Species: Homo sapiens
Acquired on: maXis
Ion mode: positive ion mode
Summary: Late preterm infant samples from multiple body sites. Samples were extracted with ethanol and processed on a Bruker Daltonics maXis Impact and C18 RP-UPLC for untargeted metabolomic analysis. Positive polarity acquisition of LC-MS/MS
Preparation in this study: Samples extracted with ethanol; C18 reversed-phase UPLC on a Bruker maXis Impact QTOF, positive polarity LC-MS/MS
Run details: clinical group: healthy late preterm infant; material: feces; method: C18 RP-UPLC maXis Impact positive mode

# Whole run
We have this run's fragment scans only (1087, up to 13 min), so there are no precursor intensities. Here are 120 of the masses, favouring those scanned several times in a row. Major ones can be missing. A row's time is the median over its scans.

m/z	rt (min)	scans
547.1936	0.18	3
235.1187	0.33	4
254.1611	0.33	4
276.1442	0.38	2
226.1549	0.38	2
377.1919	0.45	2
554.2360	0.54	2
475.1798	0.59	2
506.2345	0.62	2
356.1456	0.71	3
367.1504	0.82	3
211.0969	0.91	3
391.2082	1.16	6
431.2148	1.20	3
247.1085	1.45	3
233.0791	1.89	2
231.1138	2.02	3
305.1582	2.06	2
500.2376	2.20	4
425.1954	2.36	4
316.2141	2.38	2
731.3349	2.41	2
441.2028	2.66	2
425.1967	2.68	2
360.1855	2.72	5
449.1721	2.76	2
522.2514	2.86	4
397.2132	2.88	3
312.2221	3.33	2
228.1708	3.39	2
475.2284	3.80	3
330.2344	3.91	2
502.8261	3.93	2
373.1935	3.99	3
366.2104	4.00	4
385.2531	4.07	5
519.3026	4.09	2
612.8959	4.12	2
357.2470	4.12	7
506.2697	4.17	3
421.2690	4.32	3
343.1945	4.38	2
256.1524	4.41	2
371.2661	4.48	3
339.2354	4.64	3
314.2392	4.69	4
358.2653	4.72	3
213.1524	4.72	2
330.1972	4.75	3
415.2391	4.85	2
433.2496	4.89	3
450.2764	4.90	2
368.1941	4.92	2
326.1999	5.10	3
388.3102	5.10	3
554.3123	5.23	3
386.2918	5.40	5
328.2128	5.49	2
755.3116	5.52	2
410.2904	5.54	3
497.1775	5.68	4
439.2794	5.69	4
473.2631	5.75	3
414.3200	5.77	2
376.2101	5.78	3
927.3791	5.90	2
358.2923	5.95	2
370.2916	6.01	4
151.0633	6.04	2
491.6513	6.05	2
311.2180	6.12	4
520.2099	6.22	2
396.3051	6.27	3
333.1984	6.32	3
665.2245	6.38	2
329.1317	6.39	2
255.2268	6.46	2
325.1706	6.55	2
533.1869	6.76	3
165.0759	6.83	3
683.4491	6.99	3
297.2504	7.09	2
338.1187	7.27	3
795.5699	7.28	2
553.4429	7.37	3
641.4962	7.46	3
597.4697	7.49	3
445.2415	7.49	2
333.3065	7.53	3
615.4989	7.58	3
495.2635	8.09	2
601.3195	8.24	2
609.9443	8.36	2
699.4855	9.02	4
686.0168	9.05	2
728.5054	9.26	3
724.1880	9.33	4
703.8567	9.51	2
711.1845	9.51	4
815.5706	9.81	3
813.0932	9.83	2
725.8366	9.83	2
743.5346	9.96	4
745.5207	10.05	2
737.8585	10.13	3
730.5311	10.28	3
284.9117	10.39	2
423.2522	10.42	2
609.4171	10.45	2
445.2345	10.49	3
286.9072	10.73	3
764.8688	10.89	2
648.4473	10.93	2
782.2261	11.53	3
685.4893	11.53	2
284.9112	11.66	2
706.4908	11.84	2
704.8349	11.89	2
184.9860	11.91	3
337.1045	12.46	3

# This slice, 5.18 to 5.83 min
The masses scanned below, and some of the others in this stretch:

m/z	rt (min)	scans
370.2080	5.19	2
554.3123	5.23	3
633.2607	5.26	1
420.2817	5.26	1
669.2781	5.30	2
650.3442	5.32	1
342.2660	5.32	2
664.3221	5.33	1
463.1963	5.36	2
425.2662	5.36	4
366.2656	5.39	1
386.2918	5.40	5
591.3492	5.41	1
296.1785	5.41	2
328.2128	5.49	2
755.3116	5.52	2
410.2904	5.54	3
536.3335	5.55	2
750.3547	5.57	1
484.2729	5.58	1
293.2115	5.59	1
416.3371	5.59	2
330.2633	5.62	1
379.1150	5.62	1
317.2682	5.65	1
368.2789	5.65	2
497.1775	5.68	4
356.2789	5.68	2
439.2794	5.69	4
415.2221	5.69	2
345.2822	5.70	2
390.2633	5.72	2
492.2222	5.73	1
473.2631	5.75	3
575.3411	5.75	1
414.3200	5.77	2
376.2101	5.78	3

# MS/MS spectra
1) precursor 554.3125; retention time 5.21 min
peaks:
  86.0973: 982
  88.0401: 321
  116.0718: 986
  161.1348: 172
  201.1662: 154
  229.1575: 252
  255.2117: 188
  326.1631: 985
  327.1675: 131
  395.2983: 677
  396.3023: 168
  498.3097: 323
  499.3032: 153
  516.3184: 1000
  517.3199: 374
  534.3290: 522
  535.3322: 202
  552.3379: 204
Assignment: Small ions: 116.0718 C5H10NO2+, 88.0401 C3H6NO2+, 86.0973 C5H12N+. Commonly read as 86.0973 (leucine or isoleucine immonium), though other structures fit.

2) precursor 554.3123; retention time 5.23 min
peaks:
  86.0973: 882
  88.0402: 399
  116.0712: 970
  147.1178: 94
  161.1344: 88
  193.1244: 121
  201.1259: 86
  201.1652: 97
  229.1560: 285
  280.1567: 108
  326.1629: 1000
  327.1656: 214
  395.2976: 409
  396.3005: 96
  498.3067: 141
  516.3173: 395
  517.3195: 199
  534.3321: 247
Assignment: Small ions: 116.0712 C5H10NO2+, 88.0402 C3H6NO2+, 86.0973 C5H12N+. Commonly read as 86.0973 (leucine or isoleucine immonium), though other structures fit.

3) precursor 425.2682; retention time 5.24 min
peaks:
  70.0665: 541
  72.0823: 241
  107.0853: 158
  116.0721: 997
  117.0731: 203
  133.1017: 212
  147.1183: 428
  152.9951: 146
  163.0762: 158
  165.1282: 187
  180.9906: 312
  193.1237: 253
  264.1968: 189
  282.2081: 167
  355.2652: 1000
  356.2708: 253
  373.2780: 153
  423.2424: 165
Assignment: Small ions: 116.0721 C5H10NO2+, 72.0823 C4H10N+, 70.0665 C4H8N+. Commonly read as 70.0665 (proline immonium), though other structures fit.

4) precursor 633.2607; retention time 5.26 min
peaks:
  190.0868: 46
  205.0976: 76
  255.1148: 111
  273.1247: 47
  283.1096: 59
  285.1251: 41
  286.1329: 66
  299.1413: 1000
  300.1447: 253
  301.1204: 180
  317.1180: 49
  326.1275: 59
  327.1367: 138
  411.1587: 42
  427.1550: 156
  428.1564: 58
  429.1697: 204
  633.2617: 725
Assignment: Ion formula probably C33H37N4O9+. (p = 0.66).
Fragment ions: m/z 633.2617 precursor; m/z 317.1180 C21H17O3+; m/z 286.1329 C19H16N3+; m/z 205.0976 C11H13N2O2+; m/z 190.0868 C11H12NO2+

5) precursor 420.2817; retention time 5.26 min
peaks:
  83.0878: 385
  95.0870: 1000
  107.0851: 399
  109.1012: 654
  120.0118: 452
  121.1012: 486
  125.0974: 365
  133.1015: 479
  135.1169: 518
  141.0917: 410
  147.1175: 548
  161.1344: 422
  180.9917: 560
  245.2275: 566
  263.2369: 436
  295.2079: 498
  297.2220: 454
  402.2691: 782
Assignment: Likely formula C21H41NO5S ([M+H]+, ion C21H42NO5S+). This scan alone may not settle the call. (p = 0.86).
Fragment ions: m/z 402.2691 C21H40NO4S+ (H2O lost); m/z 297.2220 C18H33OS+; m/z 295.2079 C18H31OS+; m/z 263.2369 C18H31O+; m/z 147.1175 C11H15+; m/z 141.0917 C8H13O2+; m/z 135.1169 C10H15+; m/z 133.1015 C10H13+; m/z 125.0974 C8H13O+; m/z 121.1012 C9H13+; m/z 120.0118 C3H6NO2S+; m/z 109.1012 C8H13+; m/z 107.0851 C8H11+; m/z 95.0870 C7H11+

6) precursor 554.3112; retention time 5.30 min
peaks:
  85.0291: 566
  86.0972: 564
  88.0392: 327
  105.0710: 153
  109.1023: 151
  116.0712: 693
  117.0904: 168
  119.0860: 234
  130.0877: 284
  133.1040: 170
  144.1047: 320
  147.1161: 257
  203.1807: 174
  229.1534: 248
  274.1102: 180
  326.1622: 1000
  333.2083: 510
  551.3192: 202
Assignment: Small ions: 116.0712 C5H10NO2+, 109.1023 C8H13+, 88.0392 C3H6NO2+, 86.0972 C5H12N+, 85.0291 C4H5O2+. Commonly read as 86.0972 (leucine or isoleucine immonium), though other structures fit.

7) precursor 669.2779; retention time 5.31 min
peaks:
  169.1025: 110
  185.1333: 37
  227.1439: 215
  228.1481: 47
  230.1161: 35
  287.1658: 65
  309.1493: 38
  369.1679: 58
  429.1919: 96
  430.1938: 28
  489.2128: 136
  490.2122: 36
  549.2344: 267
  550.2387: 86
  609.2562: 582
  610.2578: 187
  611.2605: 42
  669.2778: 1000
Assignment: Ion formula probably C30H46NaO15+. (p = 0.69).
Fragment ions: m/z 669.2778 precursor; m/z 489.2128 C24H34NaO9+; m/z 369.1679 C20H26NaO5+; m/z 287.1658 C18H23O3+; m/z 227.1439 C16H19O+; m/z 185.1333 C14H17+; m/z 169.1025 C13H13+

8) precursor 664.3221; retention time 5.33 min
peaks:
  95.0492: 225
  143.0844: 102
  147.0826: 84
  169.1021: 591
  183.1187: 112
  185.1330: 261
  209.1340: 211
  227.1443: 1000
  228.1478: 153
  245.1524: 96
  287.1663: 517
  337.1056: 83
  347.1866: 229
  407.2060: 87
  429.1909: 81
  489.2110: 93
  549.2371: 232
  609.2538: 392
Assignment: Ion formula probably C30H50NO15+. Another ion of the same compound would help confirm this. (p = 0.63).
Fragment ions: m/z 549.2371 C28H37O11+; m/z 407.2060 C22H31O7+; m/z 347.1866 C20H27O5+; m/z 337.1056 C20H17O5+; m/z 287.1663 C18H23O3+; m/z 245.1524 C16H21O2+; m/z 227.1443 C16H19O+; m/z 209.1340 C16H17+; m/z 185.1330 C14H17+; m/z 183.1187 C14H15+; m/z 169.1021 C13H13+; m/z 143.0844 C11H11+; m/z 95.0492 C6H7O+

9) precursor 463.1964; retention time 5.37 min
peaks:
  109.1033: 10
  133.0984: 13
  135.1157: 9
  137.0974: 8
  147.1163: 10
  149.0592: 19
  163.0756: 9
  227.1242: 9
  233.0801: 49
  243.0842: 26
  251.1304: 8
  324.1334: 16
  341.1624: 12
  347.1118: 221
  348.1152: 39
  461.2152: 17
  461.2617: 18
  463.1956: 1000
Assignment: Likely formula C22H32O9 ([M+Na]+, ion C22H32NaO9+). (p = 0.71).
Fragment ions: m/z 463.1956 precursor; m/z 347.1118 C16H20NaO7+; m/z 341.1624 C17H25O7+; m/z 227.1242 C10H20NaO4+

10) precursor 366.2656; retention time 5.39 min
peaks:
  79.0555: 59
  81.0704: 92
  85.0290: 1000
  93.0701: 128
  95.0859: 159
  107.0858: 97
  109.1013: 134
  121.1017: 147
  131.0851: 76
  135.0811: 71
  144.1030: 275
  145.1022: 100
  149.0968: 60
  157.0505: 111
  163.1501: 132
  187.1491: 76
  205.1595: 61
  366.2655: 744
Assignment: CAR 14:3, C21H35NO4, [M+H]+; acylcarnitine by its class-specific fragments.
Fragment ions: m/z 366.2655 precursor; m/z 205.1595 C14H21O+; m/z 187.1491 C14H19+; m/z 163.1501 C12H19+; m/z 157.0505 C7H9O4+; m/z 149.0968 C10H13O+; m/z 145.1022 C11H13+; m/z 144.1030 C7H14NO2+; m/z 135.0811 C9H11O+; m/z 131.0851 C10H11+; m/z 121.1017 C9H13+; m/z 109.1013 C8H13+; m/z 107.0858 C8H11+; m/z 95.0859 C7H11+; m/z 93.0701 C7H9+; m/z 85.0290 C4H5O2+; m/z 81.0704 C6H9+; m/z 79.0555 C6H7+

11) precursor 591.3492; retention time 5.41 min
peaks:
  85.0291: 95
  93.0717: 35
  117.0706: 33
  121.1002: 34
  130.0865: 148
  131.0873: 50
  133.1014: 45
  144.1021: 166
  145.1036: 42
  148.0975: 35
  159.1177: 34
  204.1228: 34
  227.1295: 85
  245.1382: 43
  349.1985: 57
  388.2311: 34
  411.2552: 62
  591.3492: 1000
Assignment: Likely formula C32H50N2O6S ([M+H]+, ion C32H51N2O6S+). (p = 0.73).
Fragment ions: m/z 591.3492 precursor; m/z 388.2311 C23H34NO2S+; m/z 227.1295 C12H19O4+; m/z 204.1228 C9H18NO4+; m/z 159.1177 C12H15+; m/z 148.0975 C6H14NO3+; m/z 144.1021 C7H14NO2+; m/z 133.1014 C10H13+; m/z 130.0865 C6H12NO2+; m/z 121.1002 C9H13+; m/z 117.0706 C9H9+; m/z 93.0717 C7H9+; m/z 85.0291 C4H5O2+

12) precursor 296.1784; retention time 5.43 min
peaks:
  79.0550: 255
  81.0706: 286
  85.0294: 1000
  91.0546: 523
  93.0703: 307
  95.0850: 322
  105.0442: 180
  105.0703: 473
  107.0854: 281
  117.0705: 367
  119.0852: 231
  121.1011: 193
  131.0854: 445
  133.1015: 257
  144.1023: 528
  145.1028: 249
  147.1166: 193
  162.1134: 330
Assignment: Small ions: 117.0705 C9H9+, 85.0294 C4H5O2+, 81.0706 C6H9+, 79.0550 C6H7+.

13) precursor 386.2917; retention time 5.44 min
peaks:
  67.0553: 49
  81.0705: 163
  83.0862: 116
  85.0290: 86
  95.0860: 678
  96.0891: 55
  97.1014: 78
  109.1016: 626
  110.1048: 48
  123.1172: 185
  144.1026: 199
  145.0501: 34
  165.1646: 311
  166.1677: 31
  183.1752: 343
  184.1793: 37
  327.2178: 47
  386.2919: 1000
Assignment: Likely formula C21H39NO5 ([M+H]+, ion C21H40NO5+). (p = 0.85).
Fragment ions: m/z 386.2919 precursor; m/z 327.2178 C18H31O5+ (C3H9N lost); m/z 183.1752 C12H23O+; m/z 165.1646 C12H21+; m/z 145.0501 C6H9O4+; m/z 144.1026 C7H14NO2+; m/z 123.1172 C9H15+; m/z 109.1016 C8H13+; m/z 97.1014 C7H13+; m/z 95.0860 C7H11+; m/z 85.0290 C4H5O2+; m/z 83.0862 C6H11+; m/z 81.0705 C6H9+; m/z 67.0553 C5H7+

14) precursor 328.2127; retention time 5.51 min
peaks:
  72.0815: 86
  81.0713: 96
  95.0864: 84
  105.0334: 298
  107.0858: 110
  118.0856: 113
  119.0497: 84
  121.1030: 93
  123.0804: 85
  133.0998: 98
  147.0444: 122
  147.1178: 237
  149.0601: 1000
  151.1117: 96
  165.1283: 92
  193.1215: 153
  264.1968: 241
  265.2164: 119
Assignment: Ion formula C17H30NO5+; adduct and structure open. (p = 0.93).
Fragment ions: m/z 264.1968 C16H26NO2+ (CH2O2 + H2O lost); m/z 193.1215 C12H17O2+; m/z 165.1283 C11H17O+; m/z 151.1117 C10H15O+; m/z 149.0601 C9H9O2+; m/z 147.1178 C11H15+; m/z 147.0444 C9H7O2+; m/z 133.0998 C10H13+; m/z 123.0804 C8H11O+; m/z 121.1030 C9H13+; m/z 119.0497 C8H7O+; m/z 118.0856 C5H12NO2+; m/z 107.0858 C8H11+; m/z 105.0334 C7H5O+; m/z 95.0864 C7H11+; m/z 81.0713 C6H9+; m/z 72.0815 C4H10N+

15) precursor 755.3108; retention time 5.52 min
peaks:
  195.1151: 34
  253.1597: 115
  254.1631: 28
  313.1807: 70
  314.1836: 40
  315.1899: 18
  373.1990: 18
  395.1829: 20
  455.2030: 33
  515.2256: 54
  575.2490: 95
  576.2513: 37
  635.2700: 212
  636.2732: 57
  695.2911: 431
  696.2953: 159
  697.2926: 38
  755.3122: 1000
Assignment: Precursor loses C2H4O2 to 695.2911, C6H12O6 to 575.2490.

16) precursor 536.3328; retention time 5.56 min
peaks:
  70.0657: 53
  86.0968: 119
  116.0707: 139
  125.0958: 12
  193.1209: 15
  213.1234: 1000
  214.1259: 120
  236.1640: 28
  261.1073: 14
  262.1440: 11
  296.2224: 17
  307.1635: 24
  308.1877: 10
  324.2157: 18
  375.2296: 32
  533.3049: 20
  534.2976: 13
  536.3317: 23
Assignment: Ion formula probably C28H46N3O7+. (p = 0.68).
Fragment ions: m/z 536.3317 precursor; m/z 213.1234 C10H17N2O3+; m/z 116.0707 C5H10NO2+; m/z 86.0968 C5H12N+; m/z 70.0657 C4H8N+

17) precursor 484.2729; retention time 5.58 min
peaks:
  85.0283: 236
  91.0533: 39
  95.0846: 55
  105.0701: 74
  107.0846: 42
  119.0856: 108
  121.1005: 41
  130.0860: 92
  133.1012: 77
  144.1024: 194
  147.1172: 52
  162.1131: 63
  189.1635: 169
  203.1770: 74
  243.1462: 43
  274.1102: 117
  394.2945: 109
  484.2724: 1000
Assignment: Tentative formulas, best first: C25H42NO6S+, score 0.42.

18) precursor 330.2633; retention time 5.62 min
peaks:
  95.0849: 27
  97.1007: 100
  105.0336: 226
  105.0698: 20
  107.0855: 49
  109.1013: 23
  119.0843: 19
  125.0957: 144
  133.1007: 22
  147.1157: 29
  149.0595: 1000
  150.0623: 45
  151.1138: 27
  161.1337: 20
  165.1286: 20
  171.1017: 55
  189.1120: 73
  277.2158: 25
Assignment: Likely formula C18H32O4 ([M+NH4]+, ion C18H36NO4+). (p = 0.95).
Fragment ions: m/z 189.1120 C9H17O4+; m/z 171.1017 C9H15O3+; m/z 149.0595 C9H9O2+; m/z 125.0957 C8H13O+; m/z 107.0855 C8H11+; m/z 105.0336 C7H5O+; m/z 97.1007 C7H13+

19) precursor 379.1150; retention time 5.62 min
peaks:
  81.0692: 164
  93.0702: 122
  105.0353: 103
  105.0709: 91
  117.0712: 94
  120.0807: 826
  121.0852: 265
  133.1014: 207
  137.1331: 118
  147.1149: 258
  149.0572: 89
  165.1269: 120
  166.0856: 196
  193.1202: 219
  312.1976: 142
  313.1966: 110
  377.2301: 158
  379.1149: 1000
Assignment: Small ions: 137.1331 C10H17+.

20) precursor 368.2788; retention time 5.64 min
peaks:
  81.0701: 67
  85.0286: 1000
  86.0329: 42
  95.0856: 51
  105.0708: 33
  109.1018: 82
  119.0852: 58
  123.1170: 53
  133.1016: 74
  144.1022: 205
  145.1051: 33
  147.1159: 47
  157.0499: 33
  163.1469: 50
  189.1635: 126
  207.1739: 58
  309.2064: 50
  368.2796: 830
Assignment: CAR 14:2, C21H37NO4, [M+H]+; acylcarnitine by its class-specific fragments.
Fragment ions: m/z 368.2796 precursor; m/z 309.2064 C18H29O4+ (C3H9N lost); m/z 207.1739 C14H23O+; m/z 189.1635 C14H21+; m/z 163.1469 C12H19+; m/z 147.1159 C11H15+; m/z 144.1022 C7H14NO2+; m/z 133.1016 C10H13+; m/z 123.1170 C9H15+; m/z 119.0852 C9H11+; m/z 109.1018 C8H13+; m/z 95.0856 C7H11+; m/z 85.0286 C4H5O2+; m/z 81.0701 C6H9+

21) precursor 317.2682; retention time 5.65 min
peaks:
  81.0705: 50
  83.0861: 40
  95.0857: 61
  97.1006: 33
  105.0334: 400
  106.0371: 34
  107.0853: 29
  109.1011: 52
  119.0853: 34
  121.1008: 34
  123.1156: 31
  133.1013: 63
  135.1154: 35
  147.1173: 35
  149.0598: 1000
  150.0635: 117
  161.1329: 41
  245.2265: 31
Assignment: Likely formula C18H36O4 ([M+H]+, ion C18H37O4+).

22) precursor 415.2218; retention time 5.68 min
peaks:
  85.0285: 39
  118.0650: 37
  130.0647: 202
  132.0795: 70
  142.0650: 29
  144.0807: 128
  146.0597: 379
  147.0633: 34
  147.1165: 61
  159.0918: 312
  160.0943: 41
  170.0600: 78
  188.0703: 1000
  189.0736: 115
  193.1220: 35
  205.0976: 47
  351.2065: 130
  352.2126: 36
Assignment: Likely formula C23H30N2O5 ([M+H]+, ion C23H31N2O5+). (p = 0.97).
Fragment ions: m/z 351.2065 C22H27N2O2+ (CH2O2 + H2O lost); m/z 205.0976 C11H13N2O2+; m/z 188.0703 C11H10NO2+; m/z 170.0600 C11H8NO+; m/z 159.0918 C10H11N2+; m/z 147.1165 C11H15+; m/z 146.0597 C9H8NO+; m/z 144.0807 C10H10N+; m/z 132.0795 C9H10N+; m/z 130.0647 C9H8N+

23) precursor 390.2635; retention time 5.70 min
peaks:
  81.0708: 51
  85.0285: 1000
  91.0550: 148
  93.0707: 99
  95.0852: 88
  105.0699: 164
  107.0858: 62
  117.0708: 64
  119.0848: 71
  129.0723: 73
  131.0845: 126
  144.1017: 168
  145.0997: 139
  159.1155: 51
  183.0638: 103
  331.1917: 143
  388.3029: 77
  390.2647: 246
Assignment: Elutes with scan 20, and together they fit one molecule, C21H37NO4, as [M+H]+ there and [M+Na]+ here. So this ion is probably C21H37NNaO4+.
Fragment ions: m/z 390.2647 precursor; m/z 331.1917 C18H28NaO4+ (C3H9N lost); m/z 144.1017 C7H14NO2+; m/z 117.0708 C9H9+; m/z 107.0858 C8H11+; m/z 105.0699 C8H9+; m/z 95.0852 C7H11+; m/z 93.0707 C7H9+; m/z 91.0550 C7H7+; m/z 85.0285 C4H5O2+; m/z 81.0708 C6H9+

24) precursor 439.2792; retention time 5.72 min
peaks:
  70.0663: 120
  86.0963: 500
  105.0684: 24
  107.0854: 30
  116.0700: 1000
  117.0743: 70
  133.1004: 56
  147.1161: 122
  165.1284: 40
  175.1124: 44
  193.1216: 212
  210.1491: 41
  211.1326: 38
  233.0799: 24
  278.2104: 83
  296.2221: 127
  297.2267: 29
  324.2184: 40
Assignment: Ion formula probably C23H39N2O6+. (p = 0.86).
Candidates for C23H38N2O6 [M+H]+, with the chance of each: CCC(C)C(NC(=O)CC1CCC(=O)C1CCCCCO)C(=O)N1CCCC1C(=O)O (in silico): 0.17; not listed: 0.83
Fragment ions: m/z 324.2184 C18H30NO4+; m/z 296.2221 C17H30NO3+; m/z 278.2104 C17H28NO2+; m/z 210.1491 C12H20NO2+; m/z 193.1216 C12H17O2+; m/z 175.1124 C12H15O+; m/z 147.1161 C11H15+; m/z 133.1004 C10H13+; m/z 116.0700 C5H10NO2+; m/z 86.0963 C5H12N+; m/z 70.0663 C4H8N+

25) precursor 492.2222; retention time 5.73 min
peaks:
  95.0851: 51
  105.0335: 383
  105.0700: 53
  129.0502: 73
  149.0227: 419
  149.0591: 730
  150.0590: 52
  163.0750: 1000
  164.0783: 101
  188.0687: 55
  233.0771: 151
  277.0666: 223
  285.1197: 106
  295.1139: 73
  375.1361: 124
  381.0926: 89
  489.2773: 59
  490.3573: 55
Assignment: Likely formula C25H30O9 ([M+NH4]+, ion C25H34NO9+). Another ion of the same compound would help confirm this. (p = 0.84).
Fragment ions: m/z 285.1197 C10H21O9+; m/z 163.0750 C10H11O2+; m/z 149.0591 C9H9O2+; m/z 149.0227 C8H5O3+; m/z 105.0700 C8H9+; m/z 105.0335 C7H5O+; m/z 95.0851 C7H11+

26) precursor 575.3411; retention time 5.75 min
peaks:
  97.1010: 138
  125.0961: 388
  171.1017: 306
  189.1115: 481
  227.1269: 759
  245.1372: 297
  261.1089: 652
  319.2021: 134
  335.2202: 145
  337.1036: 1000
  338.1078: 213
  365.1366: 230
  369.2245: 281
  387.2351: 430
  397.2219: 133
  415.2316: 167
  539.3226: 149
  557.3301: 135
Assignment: Ion formula probably C29H51O11+. (p = 0.72).
Fragment ions: m/z 557.3301 C29H49O10+ (H2O lost); m/z 539.3226 C29H47O9+ (2 H2O lost); m/z 415.2316 C21H35O8+; m/z 397.2219 C21H33O7+; m/z 387.2351 C20H35O7+; m/z 369.2245 C20H33O6+; m/z 335.2202 C20H31O4+; m/z 245.1372 C12H21O5+; m/z 227.1269 C12H19O4+; m/z 189.1115 C9H17O4+; m/z 171.1017 C9H15O3+; m/z 125.0961 C8H13O+; m/z 97.1010 C7H13+

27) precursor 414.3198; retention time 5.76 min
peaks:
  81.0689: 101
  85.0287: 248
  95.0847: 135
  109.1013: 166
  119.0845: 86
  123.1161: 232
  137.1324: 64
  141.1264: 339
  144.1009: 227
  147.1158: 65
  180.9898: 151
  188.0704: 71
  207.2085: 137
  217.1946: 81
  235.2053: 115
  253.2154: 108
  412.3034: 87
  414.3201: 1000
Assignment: Level 3: CAR 16:1;O | C23H43NO5 | [M+H]+.
Fragment ions: m/z 414.3201 precursor; m/z 253.2154 C16H29O2+; m/z 235.2053 C16H27O+; m/z 217.1946 C16H25+; m/z 207.2085 C15H27+; m/z 147.1158 C11H15+; m/z 144.1009 C7H14NO2+; m/z 141.1264 C9H17O+; m/z 137.1324 C10H17+; m/z 123.1161 C9H15+; m/z 119.0845 C9H11+; m/z 109.1013 C8H13+; m/z 95.0847 C7H11+; m/z 85.0287 C4H5O2+; m/z 81.0689 C6H9+

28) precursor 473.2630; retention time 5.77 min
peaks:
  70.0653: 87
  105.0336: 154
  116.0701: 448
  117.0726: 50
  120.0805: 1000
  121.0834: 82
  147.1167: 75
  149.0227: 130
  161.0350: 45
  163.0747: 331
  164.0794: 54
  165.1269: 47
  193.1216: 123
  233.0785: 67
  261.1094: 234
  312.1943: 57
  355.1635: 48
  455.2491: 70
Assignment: Ion formula probably C26H37N2O6+. This scan alone may not settle the call. (p = 0.80).
Fragment ions: m/z 455.2491 C26H35N2O5+ (H2O lost); m/z 355.1635 C20H23N2O4+; m/z 312.1943 C20H26NO2+; m/z 193.1216 C12H17O2+; m/z 165.1269 C11H17O+; m/z 163.0747 C10H11O2+; m/z 161.0350 C8H5N2O2+; m/z 149.0227 C8H5O3+; m/z 147.1167 C11H15+; m/z 120.0805 C8H10N+; m/z 116.0701 C5H10NO2+; m/z 105.0336 C7H5O+; m/z 70.0653 C4H8N+

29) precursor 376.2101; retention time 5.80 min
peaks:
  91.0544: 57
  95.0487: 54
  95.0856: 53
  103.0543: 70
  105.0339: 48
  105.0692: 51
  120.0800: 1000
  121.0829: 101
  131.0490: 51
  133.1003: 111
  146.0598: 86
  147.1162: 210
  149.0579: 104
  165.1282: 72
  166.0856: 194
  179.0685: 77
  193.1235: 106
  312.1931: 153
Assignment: Likely formula C21H29NO5 ([M+H]+, ion C21H30NO5+). (p = 0.93).
Fragment ions: m/z 193.1235 C12H17O2+; m/z 179.0685 C10H11O3+; m/z 166.0856 C9H12NO2+; m/z 165.1282 C11H17O+; m/z 147.1162 C11H15+; m/z 146.0598 C9H8NO+; m/z 133.1003 C10H13+; m/z 131.0490 C9H7O+; m/z 120.0800 C8H10N+; m/z 105.0692 C8H9+; m/z 105.0339 C7H5O+; m/z 103.0543 C8H7+; m/z 95.0856 C7H11+; m/z 95.0487 C6H7O+; m/z 91.0544 C7H7+

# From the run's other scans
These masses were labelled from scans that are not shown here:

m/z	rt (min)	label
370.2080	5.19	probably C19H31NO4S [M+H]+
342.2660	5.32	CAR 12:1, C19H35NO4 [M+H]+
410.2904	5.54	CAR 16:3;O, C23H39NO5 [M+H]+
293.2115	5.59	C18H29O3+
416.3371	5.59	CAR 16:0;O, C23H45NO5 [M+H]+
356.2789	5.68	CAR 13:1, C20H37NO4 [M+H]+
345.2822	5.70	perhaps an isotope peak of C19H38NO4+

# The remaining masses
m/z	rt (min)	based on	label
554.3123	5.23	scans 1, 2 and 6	unknown
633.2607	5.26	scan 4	tentatively C33H37N4O9+
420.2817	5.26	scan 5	probably C21H41NO5S [M+H]+
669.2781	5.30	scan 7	tentatively C30H46NaO15+
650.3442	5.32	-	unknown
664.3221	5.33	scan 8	tentatively C30H50NO15+
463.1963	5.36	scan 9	probably C22H32O9 [M+Na]+
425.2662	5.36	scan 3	unknown
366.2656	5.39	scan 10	CAR 14:3, C21H35NO4 [M+H]+
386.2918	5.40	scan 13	probably C21H39NO5 [M+H]+
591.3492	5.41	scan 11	probably C32H50N2O6S [M+H]+
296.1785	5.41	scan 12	unknown
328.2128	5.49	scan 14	C17H30NO5+
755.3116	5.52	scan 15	unknown
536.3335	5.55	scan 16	tentatively C28H46N3O7+
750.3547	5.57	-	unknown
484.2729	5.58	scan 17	unknown
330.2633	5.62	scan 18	probably C18H32O4 [M+NH4]+
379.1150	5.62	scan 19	unknown
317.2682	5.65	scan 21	probably C18H36O4 [M+H]+
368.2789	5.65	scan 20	CAR 14:2, C21H37NO4 [M+H]+
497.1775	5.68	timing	probably [M+Na]+ of the molecule that gives 492.2222 (C25H30O9)
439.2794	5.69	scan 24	tentatively C23H39N2O6+
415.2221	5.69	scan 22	probably C23H30N2O5 [M+H]+
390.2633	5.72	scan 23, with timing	probably [M+Na]+ of the molecule that gives 368.2789 (CAR 14:2)
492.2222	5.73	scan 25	probably C25H30O9 [M+NH4]+
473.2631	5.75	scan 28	tentatively C26H37N2O6+
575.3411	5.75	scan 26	tentatively C29H51O11+
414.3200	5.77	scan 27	CAR 16:1;O, C23H43NO5 [M+H]+
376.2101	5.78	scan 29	probably C21H29NO5 [M+H]+

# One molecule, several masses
- At 5.65 min, 2 masses probably come from one molecule, CAR 14:2 (C21H37NO4): 368.2789 [M+H]+ and 390.2633 [M+Na]+.
- At 5.73 min, 2 masses probably come from one molecule, C25H30O9: 492.2222 [M+NH4]+ and 497.1775 [M+Na]+.